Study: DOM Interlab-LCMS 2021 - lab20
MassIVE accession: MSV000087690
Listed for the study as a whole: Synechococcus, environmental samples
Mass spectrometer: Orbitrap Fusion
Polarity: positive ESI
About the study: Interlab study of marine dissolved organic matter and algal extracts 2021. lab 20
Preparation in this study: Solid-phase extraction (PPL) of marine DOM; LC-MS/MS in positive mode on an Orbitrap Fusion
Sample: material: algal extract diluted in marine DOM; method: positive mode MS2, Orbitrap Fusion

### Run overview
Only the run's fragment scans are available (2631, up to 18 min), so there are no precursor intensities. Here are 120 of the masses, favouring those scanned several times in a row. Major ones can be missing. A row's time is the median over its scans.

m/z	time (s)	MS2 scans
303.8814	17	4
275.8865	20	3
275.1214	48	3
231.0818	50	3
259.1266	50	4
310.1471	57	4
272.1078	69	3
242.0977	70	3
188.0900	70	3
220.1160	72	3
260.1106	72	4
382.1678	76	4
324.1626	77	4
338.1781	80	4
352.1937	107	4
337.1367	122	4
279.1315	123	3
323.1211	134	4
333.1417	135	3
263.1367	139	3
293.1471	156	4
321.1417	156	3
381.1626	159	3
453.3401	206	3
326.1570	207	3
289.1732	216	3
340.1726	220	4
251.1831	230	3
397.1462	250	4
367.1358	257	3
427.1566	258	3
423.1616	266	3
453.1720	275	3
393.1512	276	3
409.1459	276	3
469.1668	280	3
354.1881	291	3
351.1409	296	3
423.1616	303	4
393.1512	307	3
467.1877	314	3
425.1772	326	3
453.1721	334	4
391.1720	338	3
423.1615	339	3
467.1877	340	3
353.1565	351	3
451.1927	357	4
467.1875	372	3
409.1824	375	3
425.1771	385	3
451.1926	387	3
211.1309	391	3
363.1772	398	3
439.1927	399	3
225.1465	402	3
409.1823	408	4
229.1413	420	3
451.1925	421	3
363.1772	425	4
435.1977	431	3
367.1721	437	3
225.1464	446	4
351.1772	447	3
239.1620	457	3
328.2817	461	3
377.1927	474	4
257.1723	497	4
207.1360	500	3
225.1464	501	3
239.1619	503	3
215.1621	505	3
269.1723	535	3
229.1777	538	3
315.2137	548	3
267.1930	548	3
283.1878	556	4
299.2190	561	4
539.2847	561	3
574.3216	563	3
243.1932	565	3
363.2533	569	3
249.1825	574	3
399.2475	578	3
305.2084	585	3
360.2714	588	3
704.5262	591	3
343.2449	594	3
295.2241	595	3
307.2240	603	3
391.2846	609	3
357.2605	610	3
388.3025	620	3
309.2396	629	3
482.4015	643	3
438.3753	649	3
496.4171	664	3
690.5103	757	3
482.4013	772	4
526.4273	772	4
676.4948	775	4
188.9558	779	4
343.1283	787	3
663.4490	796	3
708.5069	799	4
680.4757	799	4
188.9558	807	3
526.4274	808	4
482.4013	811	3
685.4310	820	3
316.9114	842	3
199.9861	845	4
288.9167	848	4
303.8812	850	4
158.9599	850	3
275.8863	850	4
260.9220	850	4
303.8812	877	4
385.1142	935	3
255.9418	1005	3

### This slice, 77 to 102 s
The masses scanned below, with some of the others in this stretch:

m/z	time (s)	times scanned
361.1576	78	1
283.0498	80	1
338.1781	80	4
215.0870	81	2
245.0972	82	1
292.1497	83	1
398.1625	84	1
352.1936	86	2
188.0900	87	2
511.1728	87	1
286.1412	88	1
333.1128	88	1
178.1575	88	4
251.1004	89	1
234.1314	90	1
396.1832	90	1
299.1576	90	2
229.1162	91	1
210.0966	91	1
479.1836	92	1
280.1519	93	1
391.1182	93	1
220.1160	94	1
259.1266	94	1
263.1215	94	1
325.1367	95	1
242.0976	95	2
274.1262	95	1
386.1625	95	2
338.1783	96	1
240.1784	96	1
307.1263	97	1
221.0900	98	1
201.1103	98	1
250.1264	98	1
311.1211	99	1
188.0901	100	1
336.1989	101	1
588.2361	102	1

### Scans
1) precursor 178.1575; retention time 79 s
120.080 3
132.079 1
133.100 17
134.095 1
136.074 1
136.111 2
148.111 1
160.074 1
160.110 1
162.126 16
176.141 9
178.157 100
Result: C12H20N+; most likely C12H19N as [M+H]+. No structure assigned. Likely class: Benzene and substituted derivatives.
Peak formulas, by exact mass: 178.157 C12H20N+ (precursor) | 162.126 C11H16N+ (loss of CH4) | 148.111 C10H14N+ (loss of C2H6) | 136.111 C9H14N+ (loss of C3H6) | 134.095 C9H12N+ (loss of C3H8) | 133.100 C10H13+ (loss of C2H7N) | 120.080 C8H10N+ (loss of C4H10)
Ranked candidates for C12H19N [M+H]+: 2,6-Diisopropylaniline, CC(C)c1cccc(C(C)C)c1N (31%) | other (69%)

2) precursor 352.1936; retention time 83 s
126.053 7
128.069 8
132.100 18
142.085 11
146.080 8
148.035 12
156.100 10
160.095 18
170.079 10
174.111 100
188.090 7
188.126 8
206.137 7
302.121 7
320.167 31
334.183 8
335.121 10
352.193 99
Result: Composition C15H30NO8+; not identified further.
Peak formulas, by exact mass: 352.193 C15H30NO8+ (precursor) | 334.183 C15H28NO7+ (loss of H2O) | 320.167 C14H26NO7+ (loss of CH4O) | 206.137 C9H20NO4+ | 188.126 C9H18NO3+ | 188.090 C8H14NO4+ | 174.111 C8H16NO3+ | 170.079 C8H12NO3+ | 160.095 C7H14NO3+ | 156.100 C8H14NO2+ | 146.080 C6H12NO3+ | 142.085 C7H12NO2+ | 132.100 C6H14NO2+ | 128.069 C6H10NO2+ | 126.053 C6H8NO2+

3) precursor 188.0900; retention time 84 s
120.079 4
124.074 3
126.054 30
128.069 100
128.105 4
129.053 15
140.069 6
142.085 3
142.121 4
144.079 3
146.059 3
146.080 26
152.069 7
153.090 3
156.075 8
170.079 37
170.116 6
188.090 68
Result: C8H14NO4+; most likely C8H13NO4 as [M+H]+. No structure assigned.
Peak formulas, by exact mass: 188.090 C8H14NO4+ (precursor) | 170.079 C8H12NO3+ (loss of H2O) | 152.069 C8H10NO2+ (loss of 2 H2O) | 146.080 C6H12NO3+ (loss of C2H2O) | 140.069 C7H10NO2+ (loss of CH4O2) | 129.053 C6H9O3+ (loss of C2H5NO) | 128.069 C6H10NO2+ (loss of C2H4O2) | 126.054 C6H8NO2+ (loss of C2H6O2)

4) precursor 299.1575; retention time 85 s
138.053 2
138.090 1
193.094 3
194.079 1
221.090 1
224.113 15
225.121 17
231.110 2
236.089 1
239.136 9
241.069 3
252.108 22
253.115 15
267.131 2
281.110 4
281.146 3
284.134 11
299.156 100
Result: C14H23N2O5+; most likely C14H22N2O5 as [M+H]+. No structure assigned.
Peak formulas, by exact mass: 299.156 C14H23N2O5+ (precursor) | 284.134 C13H20N2O5+• | 281.146 C14H21N2O4+ (loss of H2O) | 267.131 C13H19N2O4+ (loss of CH4O) | 253.115 C12H17N2O4+ (loss of C2H6O) | 252.108 C12H16N2O4+• | 239.136 C12H19N2O3+ (loss of C2H4O2) | 236.089 C12H14NO4+ | 231.110 C13H15N2O2+ | 225.121 C11H17N2O3+ (loss of C3H6O2) | 224.113 C11H16N2O3+• | 221.090 C11H13N2O3+ | 194.079 C10H12NO3+ | 193.094 C10H13N2O2+ | 138.090 C8H12NO+ | 138.053 C7H8NO2+

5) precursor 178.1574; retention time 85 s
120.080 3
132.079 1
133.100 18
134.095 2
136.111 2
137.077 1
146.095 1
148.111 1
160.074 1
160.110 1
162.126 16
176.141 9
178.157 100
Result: C12H20N+; most likely C12H19N as [M+H]+. No structure assigned.
Peak formulas, by exact mass: 178.157 C12H20N+ (precursor) | 162.126 C11H16N+ (loss of CH4) | 148.111 C10H14N+ (loss of C2H6) | 136.111 C9H14N+ (loss of C3H6) | 134.095 C9H12N+ (loss of C3H8) | 133.100 C10H13+ (loss of C2H7N) | 120.080 C8H10N+ (loss of C4H10)
Ranked candidates for C12H19N [M+H]+: 2,6-Diisopropylaniline, CC(C)c1cccc(C(C)C)c1N (31%) | other (69%)

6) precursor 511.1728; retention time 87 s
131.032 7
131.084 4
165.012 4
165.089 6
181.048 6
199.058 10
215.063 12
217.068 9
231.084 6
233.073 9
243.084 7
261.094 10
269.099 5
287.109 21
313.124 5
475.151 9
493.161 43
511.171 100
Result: Formula C19H21F3N10O4 ([M+H]+), rings plus double bonds: 13. No structure assigned.
Peak formulas, by exact mass: 511.171 C19H22F3N10O4+ (precursor) | 493.161 C19H20F3N10O3+ (loss of H2O) | 475.151 C19H18F3N10O2+ (loss of 2 H2O) | 181.048 C9H9O4+ | 165.089 C10H13O2+ | 131.032 C5H7O4+

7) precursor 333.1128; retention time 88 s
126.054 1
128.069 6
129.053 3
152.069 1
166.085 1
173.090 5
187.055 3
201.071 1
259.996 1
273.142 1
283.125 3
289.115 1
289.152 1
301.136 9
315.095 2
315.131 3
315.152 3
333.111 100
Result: Precursor loses C5H8O4 to 201.071, C6H10O4 to 187.055. Small ions: 129.053 C6H9O3+, 128.069 C6H10NO2+, 126.054 C6H8NO2+. No formula scored well. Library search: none.

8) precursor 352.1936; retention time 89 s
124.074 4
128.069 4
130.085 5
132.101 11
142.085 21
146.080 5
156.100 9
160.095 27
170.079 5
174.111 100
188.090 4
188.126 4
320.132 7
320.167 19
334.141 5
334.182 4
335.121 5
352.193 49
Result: Composition C15H30NO8+; not identified further.
Peak formulas, by exact mass: 352.193 C15H30NO8+ (precursor) | 334.182 C15H28NO7+ (loss of H2O) | 320.167 C14H26NO7+ (loss of CH4O) | 188.090 C8H14NO4+ | 174.111 C8H16NO3+ | 170.079 C8H12NO3+ | 160.095 C7H14NO3+ | 156.100 C8H14NO2+ | 146.080 C6H12NO3+ | 142.085 C7H12NO2+ | 132.101 C6H14NO2+ | 130.085 C6H12NO2+

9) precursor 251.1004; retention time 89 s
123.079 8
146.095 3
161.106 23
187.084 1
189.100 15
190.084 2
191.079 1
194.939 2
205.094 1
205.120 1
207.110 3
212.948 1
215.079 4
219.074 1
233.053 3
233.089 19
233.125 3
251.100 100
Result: Composition C12H15N2O4+; not identified further.
Peak formulas, by exact mass: 251.100 C12H15N2O4+ (precursor) | 233.089 C12H13N2O3+ (loss of H2O) | 219.074 C11H11N2O3+ (loss of CH4O) | 215.079 C12H11N2O2+ (loss of 2 H2O) | 207.110 C11H15N2O2+ (loss of CO2) | 205.094 C11H13N2O2+ (loss of CH2O2) | 191.079 C10H11N2O2+ (loss of C2H4O2) | 190.084 C11H12NO2+ (loss of CH3NO2) | 189.100 C11H13N2O+ (loss of CH2O3) | 187.084 C11H11N2O+ (loss of CH2O2 + H2O) | 161.106 C10H13N2+ (loss of C2H2O4) | 146.095 C10H12N+ | 123.079 C8H11O+

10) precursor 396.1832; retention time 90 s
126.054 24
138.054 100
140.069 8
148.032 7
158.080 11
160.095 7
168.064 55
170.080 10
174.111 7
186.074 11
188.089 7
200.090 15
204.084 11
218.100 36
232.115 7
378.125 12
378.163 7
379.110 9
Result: C16H30NO10+; most likely C16H29NO10 as [M+H]+. No structure assigned.
Peak formulas, by exact mass: 232.115 C10H18NO5+ | 218.100 C9H16NO5+ | 204.084 C8H14NO5+ | 200.090 C9H14NO4+ | 188.089 C8H14NO4+ | 186.074 C8H12NO4+ | 174.111 C8H16NO3+ | 170.080 C8H12NO3+ | 168.064 C8H10NO3+ | 160.095 C7H14NO3+ | 158.080 C7H12NO3+ | 140.069 C7H10NO2+ | 138.054 C7H8NO2+ | 126.054 C6H8NO2+

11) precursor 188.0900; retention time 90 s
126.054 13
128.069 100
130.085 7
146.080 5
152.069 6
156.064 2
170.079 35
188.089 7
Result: Composition C8H14NO4+; not identified further.
Peak formulas, by exact mass: 188.089 C8H14NO4+ (precursor) | 170.079 C8H12NO3+ (loss of H2O) | 152.069 C8H10NO2+ (loss of 2 H2O) | 146.080 C6H12NO3+ (loss of C2H2O) | 130.085 C6H12NO2+ (loss of C2H2O2) | 128.069 C6H10NO2+ (loss of C2H4O2) | 126.054 C6H8NO2+ (loss of C2H6O2)

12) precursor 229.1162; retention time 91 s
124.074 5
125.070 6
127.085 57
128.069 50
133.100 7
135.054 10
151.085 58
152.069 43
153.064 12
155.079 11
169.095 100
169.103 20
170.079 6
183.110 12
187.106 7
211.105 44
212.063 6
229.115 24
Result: Composition C10H17N2O4+; not identified further.
Peak formulas, by exact mass: 229.115 C10H17N2O4+ (precursor) | 211.105 C10H15N2O3+ (loss of H2O) | 187.106 C8H15N2O3+ (loss of C2H2O) | 183.110 C9H15N2O2+ (loss of CH2O2) | 170.079 C8H12NO3+ (loss of C2H5NO) | 169.095 C8H13N2O2+ (loss of C2H4O2) | 155.079 C7H11N2O2+ (loss of C3H6O2) | 153.064 C7H9N2O2+ (loss of C3H8O2) | 152.069 C8H10NO2+ (loss of C2H7NO2) | 151.085 C8H11N2O+ (loss of C2H6O3) | 135.054 C7H7N2O+ | 128.069 C6H10NO2+ | 127.085 C6H11N2O+ | 125.070 C6H9N2O+ | 124.074 C7H10NO+

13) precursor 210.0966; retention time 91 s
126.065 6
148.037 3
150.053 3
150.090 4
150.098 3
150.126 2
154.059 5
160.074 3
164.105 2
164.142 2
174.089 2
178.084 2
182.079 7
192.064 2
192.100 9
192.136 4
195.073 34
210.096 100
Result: C8H12N5O2+; most likely C8H11N5O2 as [M+H]+. No structure assigned.
Peak formulas, by exact mass: 210.096 C8H12N5O2+ (precursor) | 195.073 C7H9N5O2+• | 154.059 C6H8N3O2+ (loss of C2H4N2) | 126.065 C5H8N3O+ (loss of C3H4N2O)

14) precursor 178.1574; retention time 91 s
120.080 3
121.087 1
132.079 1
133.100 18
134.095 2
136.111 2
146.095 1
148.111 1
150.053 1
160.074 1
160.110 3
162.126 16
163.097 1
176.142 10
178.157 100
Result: C12H20N+; most likely C12H19N as [M+H]+. No structure assigned.
Peak formulas, by exact mass: 178.157 C12H20N+ (precursor) | 162.126 C11H16N+ (loss of CH4) | 148.111 C10H14N+ (loss of C2H6) | 136.111 C9H14N+ (loss of C3H6) | 134.095 C9H12N+ (loss of C3H8) | 133.100 C10H13+ (loss of C2H7N) | 120.080 C8H10N+ (loss of C4H10)
Ranked candidates for C12H19N [M+H]+: 2,6-Diisopropylaniline, CC(C)c1cccc(C(C)C)c1N (31%) | other (69%)

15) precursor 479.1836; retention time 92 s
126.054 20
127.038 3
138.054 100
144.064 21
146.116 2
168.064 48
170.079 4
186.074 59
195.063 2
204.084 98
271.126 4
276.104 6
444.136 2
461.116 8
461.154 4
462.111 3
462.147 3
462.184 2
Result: Likely (NAG)(NAM)-None, CC(=O)NC1C(OC2C(CO)OC(O)C(NC(C)=O)C2OC(C)C(=O)O)OC(CO)C(O)C1O or a close isomer (C19H32N2O13, [M+H-H2O]+).
Peak formulas, by exact mass: 276.104 C11H18NO7+ | 204.084 C8H14NO5+ | 186.074 C8H12NO4+ | 170.079 C8H12NO3+ | 168.064 C8H10NO3+ | 144.064 C6H10NO3+ | 138.054 C7H8NO2+ | 126.054 C6H8NO2+
Ranked candidates: (NAG)(NAM)-None, CC(=O)NC1C(OC2C(CO)OC(O)C(NC(C)=O)C2OC(C)C(=O)O)OC(CO)C(O)C1O as [M+H-H2O]+ (39%) | (NAG)(anNAM)-None, CC(=O)NC1C(OC2C3COC(O3)C(NC(C)=O)C2OC(C)C(=O)O)OC(CO)C(O)C1O as [M+H]+ (7%) | beta-MurNAc-(1->4)-GlcpNAc, CC(=O)NC1C(O)OC(CO)C(OC2OC(CO)C(O)C(OC(C)C(=O)O)C2NC(C)=O)C1O as [M+H-H2O]+ (7%) | CC(=O)NC1C(OC(=O)C(C)OC2C(O)C(CO)OC(O)C2NC(C)=O)OC(CO)C(O)C1O as [M+H-H2O]+ (3%) | other (44%)

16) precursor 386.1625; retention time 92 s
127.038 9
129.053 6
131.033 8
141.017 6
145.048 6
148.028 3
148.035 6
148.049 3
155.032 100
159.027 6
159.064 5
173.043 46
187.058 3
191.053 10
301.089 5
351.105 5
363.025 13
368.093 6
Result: C14H28NO11+; most likely C14H24O11 as [M+NH4]+. No structure assigned.
Peak formulas, by exact mass: 301.089 C13H17O8+ | 191.053 C7H11O6+ | 173.043 C7H9O5+ | 159.064 C7H11O4+ | 159.027 C6H7O5+ | 155.032 C7H7O4+ | 145.048 C6H9O4+ | 141.017 C6H5O4+ | 131.033 C5H7O4+ | 129.053 C6H9O3+ | 127.038 C6H7O3+

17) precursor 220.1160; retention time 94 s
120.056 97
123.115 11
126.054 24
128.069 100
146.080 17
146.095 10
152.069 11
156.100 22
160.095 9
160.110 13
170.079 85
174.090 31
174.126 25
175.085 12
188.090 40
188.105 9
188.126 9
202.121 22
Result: C9H18NO5+; most likely C9H17NO5 as [M+H]+. No structure assigned.
Peak formulas, by exact mass: 188.090 C8H14NO4+ (loss of CH4O) | 170.079 C8H12NO3+ | 160.095 C7H14NO3+ (loss of C2H4O2) | 156.100 C8H14NO2+ (loss of CH2O2 + H2O) | 152.069 C8H10NO2+ | 146.080 C6H12NO3+ (loss of C3H6O2) | 128.069 C6H10NO2+ (loss of C3H8O3) | 126.054 C6H8NO2+ | 120.056 C8H8O+•

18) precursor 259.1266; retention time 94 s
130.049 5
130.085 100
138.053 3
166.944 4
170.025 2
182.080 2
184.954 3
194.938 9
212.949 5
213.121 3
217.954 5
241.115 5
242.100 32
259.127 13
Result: C11H19N2O5+; most likely C11H18N2O5 as [M+H]+. No structure assigned.
Peak formulas, by exact mass: 259.127 C11H19N2O5+ (precursor) | 242.100 C11H16NO5+ (loss of NH3) | 241.115 C11H17N2O4+ (loss of H2O) | 130.085 C6H12NO2+ | 130.049 C5H8NO3+

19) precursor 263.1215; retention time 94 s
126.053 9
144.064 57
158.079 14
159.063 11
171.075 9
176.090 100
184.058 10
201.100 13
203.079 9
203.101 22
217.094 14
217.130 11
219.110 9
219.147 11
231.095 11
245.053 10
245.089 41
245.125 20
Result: C10H19N2O6+; most likely C10H18N2O6 as [M+H]+. No structure assigned.
Peak formulas, by exact mass: 231.095 C9H15N2O5+ (loss of CH4O) | 203.101 C8H15N2O4+ (loss of C2H4O2) | 184.058 C8H10NO4+ | 176.090 C7H14NO4+ (loss of C3H5NO2) | 171.075 C7H11N2O3+ (loss of C3H8O3) | 159.063 C7H11O4+ | 158.079 C7H12NO3+ | 144.064 C6H10NO3+ | 126.053 C6H8NO2+
Ranked candidates for C10H18N2O6 [M+H]+: COC(=O)CCC(NC(=O)C(N)CO)C(=O)OC (in silico) (16%) | other (84%)

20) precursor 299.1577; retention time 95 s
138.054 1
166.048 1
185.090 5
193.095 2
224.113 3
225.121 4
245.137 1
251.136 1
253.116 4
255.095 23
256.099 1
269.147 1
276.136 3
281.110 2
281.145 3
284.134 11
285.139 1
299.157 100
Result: C14H23N2O5+; most likely C14H22N2O5 as [M+H]+. No structure assigned.
Peak formulas, by exact mass: 299.157 C14H23N2O5+ (precursor) | 284.134 C13H20N2O5+• | 269.147 C13H21N2O4+ (loss of CH2O) | 255.095 C11H15N2O5+ (loss of C3H8) | 253.116 C12H17N2O4+ (loss of C2H6O) | 251.136 C13H19N2O3+ (loss of CH4O2) | 225.121 C11H17N2O3+ (loss of C3H6O2) | 224.113 C11H16N2O3+• | 193.095 C10H13N2O2+ | 185.090 C8H13N2O3+ | 166.048 C8H8NO3+ | 138.054 C7H8NO2+

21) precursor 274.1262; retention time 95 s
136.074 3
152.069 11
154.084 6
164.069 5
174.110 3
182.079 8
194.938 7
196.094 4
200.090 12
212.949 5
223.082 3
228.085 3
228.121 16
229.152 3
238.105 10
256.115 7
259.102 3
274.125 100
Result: C12H20NO6+; most likely C12H19NO6 as [M+H]+. No structure assigned. Likely class: Carboxylic acids and derivatives.
Peak formulas, by exact mass: 274.125 C12H20NO6+ (precursor) | 259.102 C11H17NO6+• | 256.115 C12H18NO5+ (loss of H2O) | 238.105 C12H16NO4+ (loss of 2 H2O) | 228.121 C11H18NO4+ (loss of CH2O2) | 228.085 C10H14NO5+ (loss of C2H6O) | 223.082 C11H13NO4+• | 200.090 C9H14NO4+ (loss of C3H6O2) | 196.094 C10H14NO3+ (loss of C2H6O3) | 182.079 C9H12NO3+ (loss of C3H8O3) | 174.110 C8H16NO3+ | 164.069 C9H10NO2+ | 154.084 C8H12NO2+ | 152.069 C8H10NO2+ | 136.074 C8H10NO+

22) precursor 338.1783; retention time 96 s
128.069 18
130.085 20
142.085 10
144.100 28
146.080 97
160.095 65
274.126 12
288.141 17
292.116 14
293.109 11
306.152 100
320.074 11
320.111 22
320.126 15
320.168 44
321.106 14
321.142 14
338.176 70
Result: Composition C14H28NO8+; not identified further.
Peak formulas, by exact mass: 338.176 C14H28NO8+ (precursor) | 320.168 C14H26NO7+ (loss of H2O) | 306.152 C13H24NO7+ (loss of CH4O) | 288.141 C13H22NO6+ | 274.126 C12H20NO6+ | 160.095 C7H14NO3+ | 146.080 C6H12NO3+ | 144.100 C7H14NO2+ | 142.085 C7H12NO2+ | 130.085 C6H12NO2+ | 128.069 C6H10NO2+

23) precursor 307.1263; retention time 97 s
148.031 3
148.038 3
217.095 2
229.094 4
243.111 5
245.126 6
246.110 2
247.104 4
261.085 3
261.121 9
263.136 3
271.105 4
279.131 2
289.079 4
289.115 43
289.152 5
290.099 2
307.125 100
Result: Composition C15H19N2O5+; not identified further.
Peak formulas, by exact mass: 307.125 C15H19N2O5+ (precursor) | 290.099 C15H16NO5+ (loss of NH3) | 289.115 C15H17N2O4+ (loss of H2O) | 279.131 C14H19N2O4+ (loss of CO) | 271.105 C15H15N2O3+ (loss of 2 H2O) | 263.136 C14H19N2O3+ (loss of CO2) | 261.121 C14H17N2O3+ (loss of CH2O2) | 261.085 C13H13N2O4+ (loss of C2H6O) | 247.104 C13H15N2O3+ (loss of C2H4O2) | 246.110 C14H16NO3+ (loss of CH3NO2) | 245.126 C14H17N2O2+ (loss of CH2O3) | 243.111 C14H15N2O2+ (loss of CH2O2 + H2O) | 229.094 C13H13N2O2+ (loss of C2H6O3) | 217.095 C12H13N2O2+ (loss of C3H6O3) | 148.038 C8H6NO2+

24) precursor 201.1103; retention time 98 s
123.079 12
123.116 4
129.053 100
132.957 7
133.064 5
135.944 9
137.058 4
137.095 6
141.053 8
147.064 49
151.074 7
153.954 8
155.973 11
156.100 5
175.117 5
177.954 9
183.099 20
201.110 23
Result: Composition C10H17O4+; not identified further.
Peak formulas, by exact mass: 201.110 C10H17O4+ (precursor) | 183.099 C10H15O3+ (loss of H2O) | 151.074 C9H11O2+ | 147.064 C6H11O4+ (loss of C4H6) | 141.053 C7H9O3+ (loss of C3H8O) | 137.095 C9H13O+ (loss of CH2O2 + H2O) | 133.064 C9H9O+ | 129.053 C6H9O3+ (loss of C4H8O) | 123.079 C8H11O+ (loss of C2H6O3)

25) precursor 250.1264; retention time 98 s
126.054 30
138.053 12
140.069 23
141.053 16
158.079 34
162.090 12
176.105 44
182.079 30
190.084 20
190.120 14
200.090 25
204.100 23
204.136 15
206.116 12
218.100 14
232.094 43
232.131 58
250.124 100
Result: C10H20NO6+; most likely C10H19NO6 as [M+H]+. No structure assigned.

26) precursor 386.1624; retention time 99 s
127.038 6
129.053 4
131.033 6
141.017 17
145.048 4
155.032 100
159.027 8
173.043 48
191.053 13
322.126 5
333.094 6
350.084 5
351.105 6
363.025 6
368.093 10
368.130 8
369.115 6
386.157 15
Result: C14H28NO11+; most likely C14H24O11 as [M+NH4]+. No structure assigned. Likely class: Organooxygen compounds.
Peak formulas, by exact mass: 191.053 C7H11O6+ | 173.043 C7H9O5+ | 159.027 C6H7O5+ | 155.032 C7H7O4+ | 145.048 C6H9O4+ | 141.017 C6H5O4+ | 131.033 C5H7O4+ | 129.053 C6H9O3+ | 127.038 C6H7O3+

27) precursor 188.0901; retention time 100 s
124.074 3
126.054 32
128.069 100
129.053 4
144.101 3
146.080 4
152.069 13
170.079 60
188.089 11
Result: C8H14NO4+; most likely C8H13NO4 as [M+H]+. No structure assigned.
Peak formulas, by exact mass: 188.089 C8H14NO4+ (precursor) | 170.079 C8H12NO3+ (loss of H2O) | 152.069 C8H10NO2+ (loss of 2 H2O) | 128.069 C6H10NO2+ (loss of C2H4O2) | 126.054 C6H8NO2+ (loss of C2H6O2)

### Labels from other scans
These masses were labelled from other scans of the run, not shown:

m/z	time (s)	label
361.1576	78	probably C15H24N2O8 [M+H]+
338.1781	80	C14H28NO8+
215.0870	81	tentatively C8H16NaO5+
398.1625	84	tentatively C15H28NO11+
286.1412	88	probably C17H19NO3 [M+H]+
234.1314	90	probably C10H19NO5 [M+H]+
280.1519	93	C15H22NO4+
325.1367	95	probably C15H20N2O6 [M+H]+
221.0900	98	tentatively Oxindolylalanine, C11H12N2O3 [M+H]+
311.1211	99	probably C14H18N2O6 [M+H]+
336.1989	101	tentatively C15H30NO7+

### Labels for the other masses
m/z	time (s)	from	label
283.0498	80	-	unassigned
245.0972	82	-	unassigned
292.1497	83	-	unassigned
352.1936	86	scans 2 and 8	C15H30NO8+
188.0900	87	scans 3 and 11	probably C8H13NO4 [M+H]+
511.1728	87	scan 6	probably C19H21F3N10O4 [M+H]+
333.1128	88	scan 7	unassigned
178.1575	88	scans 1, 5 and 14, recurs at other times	probably C12H19N [M+H]+ (perhaps background, or a peak's tail)
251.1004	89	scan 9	C12H15N2O4+
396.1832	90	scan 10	probably C16H29NO10 [M+H]+
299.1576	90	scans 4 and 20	probably C14H22N2O5 [M+H]+
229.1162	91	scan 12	C10H17N2O4+
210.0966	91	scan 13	probably C8H11N5O2 [M+H]+
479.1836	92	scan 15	likely (NAG)(NAM)-None or an isomer, C19H32N2O13 [M+H-H2O]+
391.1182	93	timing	probably [M+Na]+ of the molecule that gives 386.1625 (C14H24O11)
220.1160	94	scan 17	probably C9H17NO5 [M+H]+
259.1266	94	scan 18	probably C11H18N2O5 [M+H]+
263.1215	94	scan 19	probably C10H18N2O6 [M+H]+
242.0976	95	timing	probably [M+Na]+ of the molecule that gives 220.1160 (C9H17NO5)
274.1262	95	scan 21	probably C12H19NO6 [M+H]+
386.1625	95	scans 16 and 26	probably C14H24O11 [M+NH4]+
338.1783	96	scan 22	C14H28NO8+
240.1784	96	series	likely a PEG-type polymer or detergent, one of a series 44.026 Da apart in neutral mass
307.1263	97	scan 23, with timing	probably [M+H-H2O]+ of the molecule that gives 325.1367 (C15H20N2O6)
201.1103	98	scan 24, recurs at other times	C10H17O4+ (perhaps background, or a peak's tail)
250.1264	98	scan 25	probably C10H19NO6 [M+H]+
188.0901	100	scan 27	probably C8H13NO4 [M+H]+
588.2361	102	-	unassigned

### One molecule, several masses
- At 94 s, 2 masses probably come from one molecule, C9H17NO5: 220.1160 [M+H]+ and 242.0976 [M+Na]+.
- At 95 s, 2 masses probably come from one molecule, C15H20N2O6: 325.1367 [M+H]+ and 307.1263 [M+H-H2O]+.
- At 95 s, 2 masses probably come from one molecule, C14H24O11: 386.1625 [M+NH4]+ and 391.1182 [M+Na]+.